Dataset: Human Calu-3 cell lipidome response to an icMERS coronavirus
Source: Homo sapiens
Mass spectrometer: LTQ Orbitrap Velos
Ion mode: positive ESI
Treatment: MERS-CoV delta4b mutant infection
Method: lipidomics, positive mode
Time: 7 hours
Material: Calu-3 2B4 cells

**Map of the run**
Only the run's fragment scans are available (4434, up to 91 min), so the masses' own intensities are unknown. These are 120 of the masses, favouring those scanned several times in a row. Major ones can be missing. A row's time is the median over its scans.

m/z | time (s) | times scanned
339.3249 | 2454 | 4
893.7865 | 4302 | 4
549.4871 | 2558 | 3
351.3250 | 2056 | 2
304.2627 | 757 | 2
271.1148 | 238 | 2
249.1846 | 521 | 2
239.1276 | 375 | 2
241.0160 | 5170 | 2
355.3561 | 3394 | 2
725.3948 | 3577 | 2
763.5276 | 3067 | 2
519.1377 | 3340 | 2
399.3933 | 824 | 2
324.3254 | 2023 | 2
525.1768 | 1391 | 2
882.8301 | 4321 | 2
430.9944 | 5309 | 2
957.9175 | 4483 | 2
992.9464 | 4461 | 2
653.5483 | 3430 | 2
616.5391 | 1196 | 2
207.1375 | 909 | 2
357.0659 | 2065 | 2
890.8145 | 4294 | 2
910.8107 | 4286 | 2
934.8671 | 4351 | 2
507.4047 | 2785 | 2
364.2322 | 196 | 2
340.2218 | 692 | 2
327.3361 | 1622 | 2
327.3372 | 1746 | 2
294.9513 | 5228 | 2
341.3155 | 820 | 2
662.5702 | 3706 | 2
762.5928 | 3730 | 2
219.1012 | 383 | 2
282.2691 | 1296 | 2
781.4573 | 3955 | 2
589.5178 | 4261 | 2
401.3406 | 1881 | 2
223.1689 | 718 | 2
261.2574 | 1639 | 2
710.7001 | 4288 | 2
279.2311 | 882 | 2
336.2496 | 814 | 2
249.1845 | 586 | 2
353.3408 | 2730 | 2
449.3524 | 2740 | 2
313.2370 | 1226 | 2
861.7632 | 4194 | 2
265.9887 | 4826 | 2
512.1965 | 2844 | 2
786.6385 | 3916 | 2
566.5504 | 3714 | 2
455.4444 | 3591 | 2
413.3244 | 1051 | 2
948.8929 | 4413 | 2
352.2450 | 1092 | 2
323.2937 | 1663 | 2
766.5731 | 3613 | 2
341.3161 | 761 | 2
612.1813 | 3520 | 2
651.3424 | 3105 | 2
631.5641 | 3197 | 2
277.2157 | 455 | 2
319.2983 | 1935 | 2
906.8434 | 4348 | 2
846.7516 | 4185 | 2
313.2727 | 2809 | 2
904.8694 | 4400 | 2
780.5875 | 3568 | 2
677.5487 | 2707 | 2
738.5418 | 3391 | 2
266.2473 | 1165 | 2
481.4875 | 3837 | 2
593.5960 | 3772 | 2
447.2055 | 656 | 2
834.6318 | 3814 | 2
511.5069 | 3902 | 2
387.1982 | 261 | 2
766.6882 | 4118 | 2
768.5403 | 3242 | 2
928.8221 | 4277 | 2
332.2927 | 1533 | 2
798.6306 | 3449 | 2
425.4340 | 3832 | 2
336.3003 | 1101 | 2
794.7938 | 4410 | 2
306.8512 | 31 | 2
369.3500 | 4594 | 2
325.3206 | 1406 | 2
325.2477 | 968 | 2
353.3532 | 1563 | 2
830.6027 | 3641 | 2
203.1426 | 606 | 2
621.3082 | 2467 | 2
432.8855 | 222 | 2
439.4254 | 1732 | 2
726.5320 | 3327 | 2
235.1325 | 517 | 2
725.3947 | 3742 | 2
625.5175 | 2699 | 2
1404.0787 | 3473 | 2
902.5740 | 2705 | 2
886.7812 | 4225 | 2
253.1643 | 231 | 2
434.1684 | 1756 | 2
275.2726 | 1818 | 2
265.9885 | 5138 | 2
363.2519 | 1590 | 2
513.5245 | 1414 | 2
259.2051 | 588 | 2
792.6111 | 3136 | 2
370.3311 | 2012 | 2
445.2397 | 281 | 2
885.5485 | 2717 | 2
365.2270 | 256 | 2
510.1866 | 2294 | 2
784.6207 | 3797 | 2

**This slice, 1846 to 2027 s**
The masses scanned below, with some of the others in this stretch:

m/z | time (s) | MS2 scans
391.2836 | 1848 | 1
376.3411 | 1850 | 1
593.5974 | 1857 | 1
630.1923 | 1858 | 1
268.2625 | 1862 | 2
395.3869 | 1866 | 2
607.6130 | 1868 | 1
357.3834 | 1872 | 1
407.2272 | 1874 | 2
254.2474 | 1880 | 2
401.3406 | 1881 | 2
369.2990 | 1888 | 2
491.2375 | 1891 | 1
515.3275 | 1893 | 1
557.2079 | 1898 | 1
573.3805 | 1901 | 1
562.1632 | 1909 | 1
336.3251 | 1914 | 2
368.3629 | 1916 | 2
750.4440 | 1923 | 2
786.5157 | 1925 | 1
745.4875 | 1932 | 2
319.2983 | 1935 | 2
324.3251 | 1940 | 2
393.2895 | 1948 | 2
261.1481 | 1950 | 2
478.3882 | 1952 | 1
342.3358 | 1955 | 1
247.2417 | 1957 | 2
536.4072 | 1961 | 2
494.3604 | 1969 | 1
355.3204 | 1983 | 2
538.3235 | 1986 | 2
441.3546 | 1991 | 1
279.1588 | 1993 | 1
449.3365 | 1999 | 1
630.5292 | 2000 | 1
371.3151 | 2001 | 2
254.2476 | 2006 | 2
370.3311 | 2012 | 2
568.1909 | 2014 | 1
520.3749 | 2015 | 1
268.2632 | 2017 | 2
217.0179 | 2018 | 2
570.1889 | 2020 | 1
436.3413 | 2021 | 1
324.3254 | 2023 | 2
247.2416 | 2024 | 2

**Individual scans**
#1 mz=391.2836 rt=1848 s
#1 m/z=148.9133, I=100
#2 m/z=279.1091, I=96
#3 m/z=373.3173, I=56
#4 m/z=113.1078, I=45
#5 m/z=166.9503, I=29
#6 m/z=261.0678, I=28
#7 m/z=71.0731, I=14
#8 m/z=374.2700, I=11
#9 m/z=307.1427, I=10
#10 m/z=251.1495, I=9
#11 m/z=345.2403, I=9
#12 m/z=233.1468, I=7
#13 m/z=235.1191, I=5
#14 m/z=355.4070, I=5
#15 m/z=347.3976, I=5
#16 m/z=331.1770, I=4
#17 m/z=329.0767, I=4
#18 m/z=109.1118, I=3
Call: Ion formula probably C24H39O4+. A better scan would help confirm this. Some main peaks are unassigned, so the spectrum may be mixed.

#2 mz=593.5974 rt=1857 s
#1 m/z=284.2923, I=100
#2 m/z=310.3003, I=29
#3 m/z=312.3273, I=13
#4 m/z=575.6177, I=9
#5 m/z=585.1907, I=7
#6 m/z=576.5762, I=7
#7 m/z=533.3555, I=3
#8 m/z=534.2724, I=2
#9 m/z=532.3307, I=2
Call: Ion formula probably C38H77N2O2+. A better scan would help confirm this.

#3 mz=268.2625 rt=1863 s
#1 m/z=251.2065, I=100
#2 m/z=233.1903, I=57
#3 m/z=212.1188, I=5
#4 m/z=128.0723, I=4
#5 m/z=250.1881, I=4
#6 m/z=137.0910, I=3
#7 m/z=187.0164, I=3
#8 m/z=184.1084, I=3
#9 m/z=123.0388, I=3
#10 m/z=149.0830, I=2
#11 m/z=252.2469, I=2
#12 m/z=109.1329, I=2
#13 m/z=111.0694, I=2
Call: The ion is C17H34NO+. A better scan would help confirm this. Some main peaks are unassigned, so the spectrum may be mixed.

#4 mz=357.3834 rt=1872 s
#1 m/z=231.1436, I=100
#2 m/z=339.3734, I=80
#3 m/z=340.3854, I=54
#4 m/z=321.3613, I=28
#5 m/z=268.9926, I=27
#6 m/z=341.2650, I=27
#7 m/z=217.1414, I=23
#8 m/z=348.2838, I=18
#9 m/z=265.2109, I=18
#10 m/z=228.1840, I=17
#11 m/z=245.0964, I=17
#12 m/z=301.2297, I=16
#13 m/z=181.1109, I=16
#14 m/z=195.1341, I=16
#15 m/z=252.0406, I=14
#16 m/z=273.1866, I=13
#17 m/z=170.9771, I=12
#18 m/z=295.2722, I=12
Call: Mass differences fit H2O to 339.3734.

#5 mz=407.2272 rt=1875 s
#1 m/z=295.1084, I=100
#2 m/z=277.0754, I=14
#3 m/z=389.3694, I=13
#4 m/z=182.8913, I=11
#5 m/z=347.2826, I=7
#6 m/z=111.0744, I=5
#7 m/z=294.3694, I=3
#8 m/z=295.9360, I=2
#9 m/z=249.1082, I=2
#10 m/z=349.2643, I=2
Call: The ion is C20H39O4S2+. A better scan would help confirm this. Some main peaks are unassigned, so the spectrum may be mixed.

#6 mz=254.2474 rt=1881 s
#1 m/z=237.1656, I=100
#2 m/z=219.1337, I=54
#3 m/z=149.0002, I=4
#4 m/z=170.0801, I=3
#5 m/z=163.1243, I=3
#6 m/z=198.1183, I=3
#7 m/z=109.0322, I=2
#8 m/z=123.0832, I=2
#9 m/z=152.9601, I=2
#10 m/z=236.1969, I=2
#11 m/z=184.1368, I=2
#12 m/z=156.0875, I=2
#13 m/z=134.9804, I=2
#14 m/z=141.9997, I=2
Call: The ion is C16H32NO+. A better scan would help confirm this. Some main peaks are unassigned, so the spectrum may be mixed.

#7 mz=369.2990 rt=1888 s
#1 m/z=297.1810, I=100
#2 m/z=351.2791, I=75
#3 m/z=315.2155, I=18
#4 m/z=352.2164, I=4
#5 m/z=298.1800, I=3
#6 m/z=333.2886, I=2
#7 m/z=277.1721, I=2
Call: Ion formula probably C22H41O4+. A better scan would help confirm this. Some main peaks are unassigned, so the spectrum may be mixed.

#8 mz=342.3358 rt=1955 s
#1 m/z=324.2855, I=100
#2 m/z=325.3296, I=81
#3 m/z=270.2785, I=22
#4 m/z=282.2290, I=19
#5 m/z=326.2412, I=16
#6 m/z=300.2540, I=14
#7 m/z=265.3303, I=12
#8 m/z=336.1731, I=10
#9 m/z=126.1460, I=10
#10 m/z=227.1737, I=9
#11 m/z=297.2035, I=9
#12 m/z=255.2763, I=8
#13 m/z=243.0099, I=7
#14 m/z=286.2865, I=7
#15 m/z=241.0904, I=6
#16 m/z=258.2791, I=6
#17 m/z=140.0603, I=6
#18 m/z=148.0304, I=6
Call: Ion formula probably C21H44NO2+.

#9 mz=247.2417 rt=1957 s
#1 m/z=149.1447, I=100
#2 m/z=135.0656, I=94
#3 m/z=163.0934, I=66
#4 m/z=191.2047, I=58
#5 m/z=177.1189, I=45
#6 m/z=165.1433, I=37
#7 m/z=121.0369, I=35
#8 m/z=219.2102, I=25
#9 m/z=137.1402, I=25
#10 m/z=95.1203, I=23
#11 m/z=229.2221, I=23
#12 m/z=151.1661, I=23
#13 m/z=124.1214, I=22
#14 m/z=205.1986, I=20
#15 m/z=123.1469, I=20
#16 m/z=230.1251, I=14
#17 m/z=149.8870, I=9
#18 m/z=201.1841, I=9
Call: The ion is C18H31+. A better scan would help confirm this. Some main peaks are unassigned, so the spectrum may be mixed.

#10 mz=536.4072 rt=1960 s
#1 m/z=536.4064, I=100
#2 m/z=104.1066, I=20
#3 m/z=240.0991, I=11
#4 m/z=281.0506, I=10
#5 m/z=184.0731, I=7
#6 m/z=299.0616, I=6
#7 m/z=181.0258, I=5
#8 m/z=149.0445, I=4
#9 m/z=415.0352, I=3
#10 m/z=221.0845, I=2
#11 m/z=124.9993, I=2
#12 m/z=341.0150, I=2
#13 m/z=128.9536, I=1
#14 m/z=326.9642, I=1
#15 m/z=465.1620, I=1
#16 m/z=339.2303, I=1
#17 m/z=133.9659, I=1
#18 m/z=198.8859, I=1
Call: By mass alone: 149.0445 C5H9O5+, 104.1066 C5H14NO+. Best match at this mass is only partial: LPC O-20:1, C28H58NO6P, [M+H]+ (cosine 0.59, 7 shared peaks).

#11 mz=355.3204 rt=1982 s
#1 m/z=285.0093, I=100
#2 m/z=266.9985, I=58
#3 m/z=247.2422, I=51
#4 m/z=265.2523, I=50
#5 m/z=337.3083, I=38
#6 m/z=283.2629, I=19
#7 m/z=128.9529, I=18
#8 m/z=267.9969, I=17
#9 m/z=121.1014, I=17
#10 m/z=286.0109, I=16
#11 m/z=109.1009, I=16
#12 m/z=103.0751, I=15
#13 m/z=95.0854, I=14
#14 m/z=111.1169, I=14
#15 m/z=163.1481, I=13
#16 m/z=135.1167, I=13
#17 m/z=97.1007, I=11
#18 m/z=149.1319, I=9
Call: The ion is C22H43O3+.

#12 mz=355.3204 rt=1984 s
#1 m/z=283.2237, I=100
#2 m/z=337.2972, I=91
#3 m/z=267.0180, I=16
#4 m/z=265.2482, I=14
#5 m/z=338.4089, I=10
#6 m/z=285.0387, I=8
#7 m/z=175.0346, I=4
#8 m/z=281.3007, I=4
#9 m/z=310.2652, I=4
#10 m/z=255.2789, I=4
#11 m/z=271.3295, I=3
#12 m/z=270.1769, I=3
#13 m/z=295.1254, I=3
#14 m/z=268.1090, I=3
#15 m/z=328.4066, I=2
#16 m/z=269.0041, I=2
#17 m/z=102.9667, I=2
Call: The ion is C22H43O3+. A better scan would help confirm this. Some main peaks are unassigned, so the spectrum may be mixed.

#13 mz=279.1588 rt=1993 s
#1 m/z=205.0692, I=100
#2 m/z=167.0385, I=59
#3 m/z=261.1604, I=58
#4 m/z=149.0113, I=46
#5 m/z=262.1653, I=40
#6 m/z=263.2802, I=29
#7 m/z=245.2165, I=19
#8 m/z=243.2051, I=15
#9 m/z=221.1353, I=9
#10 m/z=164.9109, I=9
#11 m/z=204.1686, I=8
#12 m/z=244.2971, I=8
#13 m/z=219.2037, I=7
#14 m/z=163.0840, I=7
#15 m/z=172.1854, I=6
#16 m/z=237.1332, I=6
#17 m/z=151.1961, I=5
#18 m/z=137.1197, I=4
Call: The ion is C16H23O4+. A better scan would help confirm this. Some main peaks are unassigned, so the spectrum may be mixed.

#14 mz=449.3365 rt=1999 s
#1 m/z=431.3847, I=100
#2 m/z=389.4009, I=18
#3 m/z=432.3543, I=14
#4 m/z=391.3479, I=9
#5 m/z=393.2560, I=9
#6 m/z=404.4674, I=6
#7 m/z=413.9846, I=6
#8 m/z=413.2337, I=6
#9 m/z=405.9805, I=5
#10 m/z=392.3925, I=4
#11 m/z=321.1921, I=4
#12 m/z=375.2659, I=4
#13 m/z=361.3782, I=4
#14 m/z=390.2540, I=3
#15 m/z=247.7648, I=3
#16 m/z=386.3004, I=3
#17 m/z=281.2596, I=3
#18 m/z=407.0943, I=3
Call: Ion formula probably C26H45N2O4+. A better scan would help confirm this. Some main peaks are unassigned, so the spectrum may be mixed.

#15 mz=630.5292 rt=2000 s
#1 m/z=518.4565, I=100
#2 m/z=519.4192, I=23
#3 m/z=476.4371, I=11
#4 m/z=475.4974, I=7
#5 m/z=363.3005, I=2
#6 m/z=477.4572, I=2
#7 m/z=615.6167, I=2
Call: Likely inorganic or metal-containing ion. A better scan would help confirm this. (p = 0.78)

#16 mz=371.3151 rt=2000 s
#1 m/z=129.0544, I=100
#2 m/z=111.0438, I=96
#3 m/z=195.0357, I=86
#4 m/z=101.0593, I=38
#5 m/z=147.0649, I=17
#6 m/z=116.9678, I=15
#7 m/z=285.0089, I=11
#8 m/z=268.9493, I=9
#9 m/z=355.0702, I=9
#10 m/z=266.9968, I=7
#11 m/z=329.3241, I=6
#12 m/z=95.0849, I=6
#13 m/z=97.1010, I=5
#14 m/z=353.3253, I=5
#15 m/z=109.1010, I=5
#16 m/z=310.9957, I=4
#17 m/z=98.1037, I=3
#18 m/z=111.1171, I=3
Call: Likely Di(2-ethylhexyl) adipate, CCCCC(CC)COC(=O)CCCCC(=O)OCC(CC)CCCC (C22H42O4, [M+H]+). (p = 0.78).
Ranked candidates for C22H42O4 [M+H]+: Di(2-ethylhexyl) adipate, CCCCC(CC)COC(=O)CCCCC(=O)OCC(CC)CCCC, p=0.78; Dioctyl adipate, CCCCCCCCOC(=O)CCCCC(=O)OCCCCCCCC, p=0.05; not listed, p=0.17
Peaks: 147.0649 = C6H11O4+; 129.0544 = C6H9O3+; 111.0438 = C6H7O2+; 109.1010 = C8H13+; 101.0593 = C5H9O2+; 97.1010 = C7H13+; 95.0849 = C7H11+

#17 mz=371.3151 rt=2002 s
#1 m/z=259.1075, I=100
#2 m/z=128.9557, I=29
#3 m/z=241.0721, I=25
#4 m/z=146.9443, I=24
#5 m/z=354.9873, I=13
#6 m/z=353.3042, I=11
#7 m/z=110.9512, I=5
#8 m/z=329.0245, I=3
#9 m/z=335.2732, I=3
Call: The ion is C22H43O4+. A better scan would help confirm this. Some main peaks are unassigned, so the spectrum may be mixed.

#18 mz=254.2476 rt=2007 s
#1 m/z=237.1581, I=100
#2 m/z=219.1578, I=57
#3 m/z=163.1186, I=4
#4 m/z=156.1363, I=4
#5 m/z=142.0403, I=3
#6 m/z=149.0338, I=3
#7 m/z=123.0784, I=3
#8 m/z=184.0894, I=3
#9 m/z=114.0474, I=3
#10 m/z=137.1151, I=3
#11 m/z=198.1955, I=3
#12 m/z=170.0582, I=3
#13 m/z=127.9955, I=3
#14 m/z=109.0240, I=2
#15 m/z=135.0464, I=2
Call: The ion is C16H32NO+. A better scan would help confirm this. Some main peaks are unassigned, so the spectrum may be mixed.

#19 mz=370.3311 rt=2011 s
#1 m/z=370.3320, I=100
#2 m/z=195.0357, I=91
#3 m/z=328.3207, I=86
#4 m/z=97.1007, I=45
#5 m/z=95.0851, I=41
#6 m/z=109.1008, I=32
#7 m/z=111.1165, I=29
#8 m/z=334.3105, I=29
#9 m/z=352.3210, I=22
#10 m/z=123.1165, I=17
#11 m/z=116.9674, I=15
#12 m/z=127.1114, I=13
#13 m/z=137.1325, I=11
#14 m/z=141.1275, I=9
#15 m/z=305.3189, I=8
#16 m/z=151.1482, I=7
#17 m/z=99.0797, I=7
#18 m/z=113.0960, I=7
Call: Likely formula C22H43NO3 ([M+H]+, ion C22H44NO3+). (p = 0.90).
Ranked candidates for C22H43NO3 [M+H]+: 2-acetamidoicosanoic acid, CCCCCCCCCCCCCCCCCCC(NC(C)=O)C(=O)O, p=0.19; not listed, p=0.81
Peaks: 370.3320 = precursor; 352.3210 = C22H42NO2+; 334.3105 = C22H40NO+; 328.3207 = C20H42NO2+; 151.1482 = C11H19+; 141.1275 = C9H17O+; 137.1325 = C10H17+; 127.1114 = C8H15O+; 123.1165 = C9H15+; 113.0960 = C7H13O+; 111.1165 = C8H15+; 109.1008 = C8H13+; 99.0797 = C6H11O+; 97.1007 = C7H13+; 95.0851 = C7H11+

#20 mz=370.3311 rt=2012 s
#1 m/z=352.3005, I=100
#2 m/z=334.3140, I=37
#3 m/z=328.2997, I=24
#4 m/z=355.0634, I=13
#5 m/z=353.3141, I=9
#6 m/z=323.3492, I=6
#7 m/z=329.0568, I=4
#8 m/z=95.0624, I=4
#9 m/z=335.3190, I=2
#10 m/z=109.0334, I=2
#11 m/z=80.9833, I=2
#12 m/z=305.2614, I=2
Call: Ion formula probably C22H44NO3+. A better scan would help confirm this.

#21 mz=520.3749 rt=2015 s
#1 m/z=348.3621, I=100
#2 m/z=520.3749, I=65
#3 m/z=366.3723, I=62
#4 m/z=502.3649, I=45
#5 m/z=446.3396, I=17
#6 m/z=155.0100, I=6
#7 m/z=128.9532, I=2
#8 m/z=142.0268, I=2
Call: Probably LPC O-19:2, C27H54NO6P, as [M+H]+. (p = 0.81).
Peaks: 520.3749 = precursor; 502.3649 = C27H53NO5P+; 446.3396 = C24H49NO4P+; 366.3723 = C24H48NO+; 348.3621 = C24H46N+; 155.0100 = C3H8O5P+

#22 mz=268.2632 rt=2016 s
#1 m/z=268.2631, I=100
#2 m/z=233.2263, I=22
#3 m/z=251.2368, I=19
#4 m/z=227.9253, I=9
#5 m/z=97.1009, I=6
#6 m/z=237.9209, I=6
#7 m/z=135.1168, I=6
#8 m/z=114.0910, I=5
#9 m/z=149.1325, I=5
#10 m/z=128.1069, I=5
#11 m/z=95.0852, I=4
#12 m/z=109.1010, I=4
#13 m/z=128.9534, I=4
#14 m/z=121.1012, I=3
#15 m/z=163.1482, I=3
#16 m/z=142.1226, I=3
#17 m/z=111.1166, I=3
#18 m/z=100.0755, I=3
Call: A weak lead: FA 17:1 amide, C17H33NO, [M+H]+. (p = 0.74).
Peaks: 268.2631 = precursor; 251.2368 = C17H31O+; 233.2263 = C17H29+; 142.1226 = C8H16NO+; 135.1168 = C10H15+; 128.1069 = C7H14NO+; 121.1012 = C9H13+; 114.0910 = C6H12NO+; 111.1166 = C8H15+; 109.1010 = C8H13+; 100.0755 = C5H10NO+; 97.1009 = C7H13+; 95.0852 = C7H11+

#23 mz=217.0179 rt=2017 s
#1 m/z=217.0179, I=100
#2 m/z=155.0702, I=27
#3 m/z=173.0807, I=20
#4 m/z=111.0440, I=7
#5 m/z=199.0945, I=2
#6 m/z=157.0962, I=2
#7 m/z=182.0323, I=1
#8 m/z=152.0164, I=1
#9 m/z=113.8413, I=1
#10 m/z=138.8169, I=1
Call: By mass alone: 111.0440 C6H7O2+.

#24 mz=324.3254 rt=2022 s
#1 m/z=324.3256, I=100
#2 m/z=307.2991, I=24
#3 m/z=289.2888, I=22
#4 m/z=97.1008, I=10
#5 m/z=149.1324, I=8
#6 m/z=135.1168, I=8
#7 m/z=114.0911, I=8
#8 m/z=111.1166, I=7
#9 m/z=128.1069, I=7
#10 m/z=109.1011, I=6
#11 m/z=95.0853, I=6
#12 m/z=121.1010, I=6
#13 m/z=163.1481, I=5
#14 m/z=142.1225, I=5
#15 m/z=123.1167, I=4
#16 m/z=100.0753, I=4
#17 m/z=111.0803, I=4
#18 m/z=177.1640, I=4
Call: Likely formula C21H41NO ([M+H]+, ion C21H42NO+). (p = 0.94).
Peaks: 324.3256 = precursor; 307.2991 = C21H39O+; 289.2888 = C21H37+; 177.1640 = C13H21+; 163.1481 = C12H19+; 149.1324 = C11H17+; 142.1225 = C8H16NO+; 135.1168 = C10H15+; 128.1069 = C7H14NO+; 123.1167 = C9H15+; 121.1010 = C9H13+; 114.0911 = C6H12NO+; 111.1166 = C8H15+; 111.0803 = C7H11O+; 109.1011 = C8H13+; 100.0753 = C5H10NO+; 97.1008 = C7H13+; 95.0853 = C7H11+

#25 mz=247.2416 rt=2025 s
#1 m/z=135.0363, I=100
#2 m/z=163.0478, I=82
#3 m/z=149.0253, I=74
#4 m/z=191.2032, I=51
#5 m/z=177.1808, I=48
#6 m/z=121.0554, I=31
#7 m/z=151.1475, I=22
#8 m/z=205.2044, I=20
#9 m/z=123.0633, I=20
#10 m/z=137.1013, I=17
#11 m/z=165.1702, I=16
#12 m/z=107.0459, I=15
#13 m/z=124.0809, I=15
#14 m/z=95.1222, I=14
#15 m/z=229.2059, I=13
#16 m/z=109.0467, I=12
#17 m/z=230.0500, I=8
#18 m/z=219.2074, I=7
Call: The ion is C18H31+. A better scan would help confirm this. Some main peaks are unassigned, so the spectrum may be mixed.

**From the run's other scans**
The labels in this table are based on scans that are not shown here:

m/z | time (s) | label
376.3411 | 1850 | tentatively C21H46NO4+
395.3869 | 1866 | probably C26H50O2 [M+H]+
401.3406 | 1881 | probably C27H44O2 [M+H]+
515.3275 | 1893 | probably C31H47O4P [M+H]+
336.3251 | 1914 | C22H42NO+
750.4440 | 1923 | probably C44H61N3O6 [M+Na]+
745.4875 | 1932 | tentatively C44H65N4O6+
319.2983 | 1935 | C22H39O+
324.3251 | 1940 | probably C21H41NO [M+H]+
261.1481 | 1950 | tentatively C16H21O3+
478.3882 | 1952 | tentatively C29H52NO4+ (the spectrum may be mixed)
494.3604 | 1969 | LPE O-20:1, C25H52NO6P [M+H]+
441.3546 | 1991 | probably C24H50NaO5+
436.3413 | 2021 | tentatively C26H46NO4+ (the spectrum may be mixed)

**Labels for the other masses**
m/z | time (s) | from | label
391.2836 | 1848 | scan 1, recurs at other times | tentatively C24H39O4+ (the spectrum may be mixed) (perhaps background, or a peak's tail)
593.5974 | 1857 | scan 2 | tentatively C38H77N2O2+
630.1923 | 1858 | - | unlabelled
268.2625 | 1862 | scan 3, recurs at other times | probably C17H34NO+ (the spectrum may be mixed) (perhaps background, or a peak's tail)
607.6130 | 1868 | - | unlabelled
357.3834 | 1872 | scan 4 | unlabelled
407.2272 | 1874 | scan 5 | probably C20H39O4S2+ (the spectrum may be mixed)
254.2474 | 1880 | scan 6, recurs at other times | probably C16H32NO+ (the spectrum may be mixed) (perhaps background, or a peak's tail)
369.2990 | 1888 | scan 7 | tentatively C22H41O4+ (the spectrum may be mixed)
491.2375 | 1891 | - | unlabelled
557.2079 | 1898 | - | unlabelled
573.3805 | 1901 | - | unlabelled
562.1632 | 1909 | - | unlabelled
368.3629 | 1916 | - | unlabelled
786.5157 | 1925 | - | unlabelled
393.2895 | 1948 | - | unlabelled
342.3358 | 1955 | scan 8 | tentatively C21H44NO2+
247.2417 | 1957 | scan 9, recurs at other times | probably C18H31+ (the spectrum may be mixed) (perhaps background, or a peak's tail)
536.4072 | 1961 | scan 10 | unlabelled
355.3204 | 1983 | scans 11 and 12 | probably C22H43O3+
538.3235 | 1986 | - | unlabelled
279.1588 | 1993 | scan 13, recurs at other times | probably C16H23O4+ (the spectrum may be mixed) (perhaps background, or a peak's tail)
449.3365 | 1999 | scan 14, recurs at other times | tentatively C26H45N2O4+ (the spectrum may be mixed) (perhaps background, or a peak's tail)
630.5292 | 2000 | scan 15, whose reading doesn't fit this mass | unlabelled
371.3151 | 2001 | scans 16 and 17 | likely Di(2-ethylhexyl) adipate, C22H42O4 [M+H]+, usually a lab contaminant
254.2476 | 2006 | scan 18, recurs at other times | probably C16H32NO+ (the spectrum may be mixed) (perhaps background, or a peak's tail)
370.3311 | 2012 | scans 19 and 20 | probably C22H43NO3 [M+H]+
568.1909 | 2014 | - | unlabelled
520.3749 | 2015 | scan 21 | likely LPC O-19:2, C27H54NO6P [M+H]+
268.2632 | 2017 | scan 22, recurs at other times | tentatively FA 17:1 amide, C17H33NO [M+H]+, usually a lab contaminant (perhaps background, or a peak's tail)
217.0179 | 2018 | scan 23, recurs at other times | unlabelled (perhaps background, or a peak's tail)
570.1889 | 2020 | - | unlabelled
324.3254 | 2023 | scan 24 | probably C21H41NO [M+H]+
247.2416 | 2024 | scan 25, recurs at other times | probably C18H31+ (the spectrum may be mixed) (perhaps background, or a peak's tail)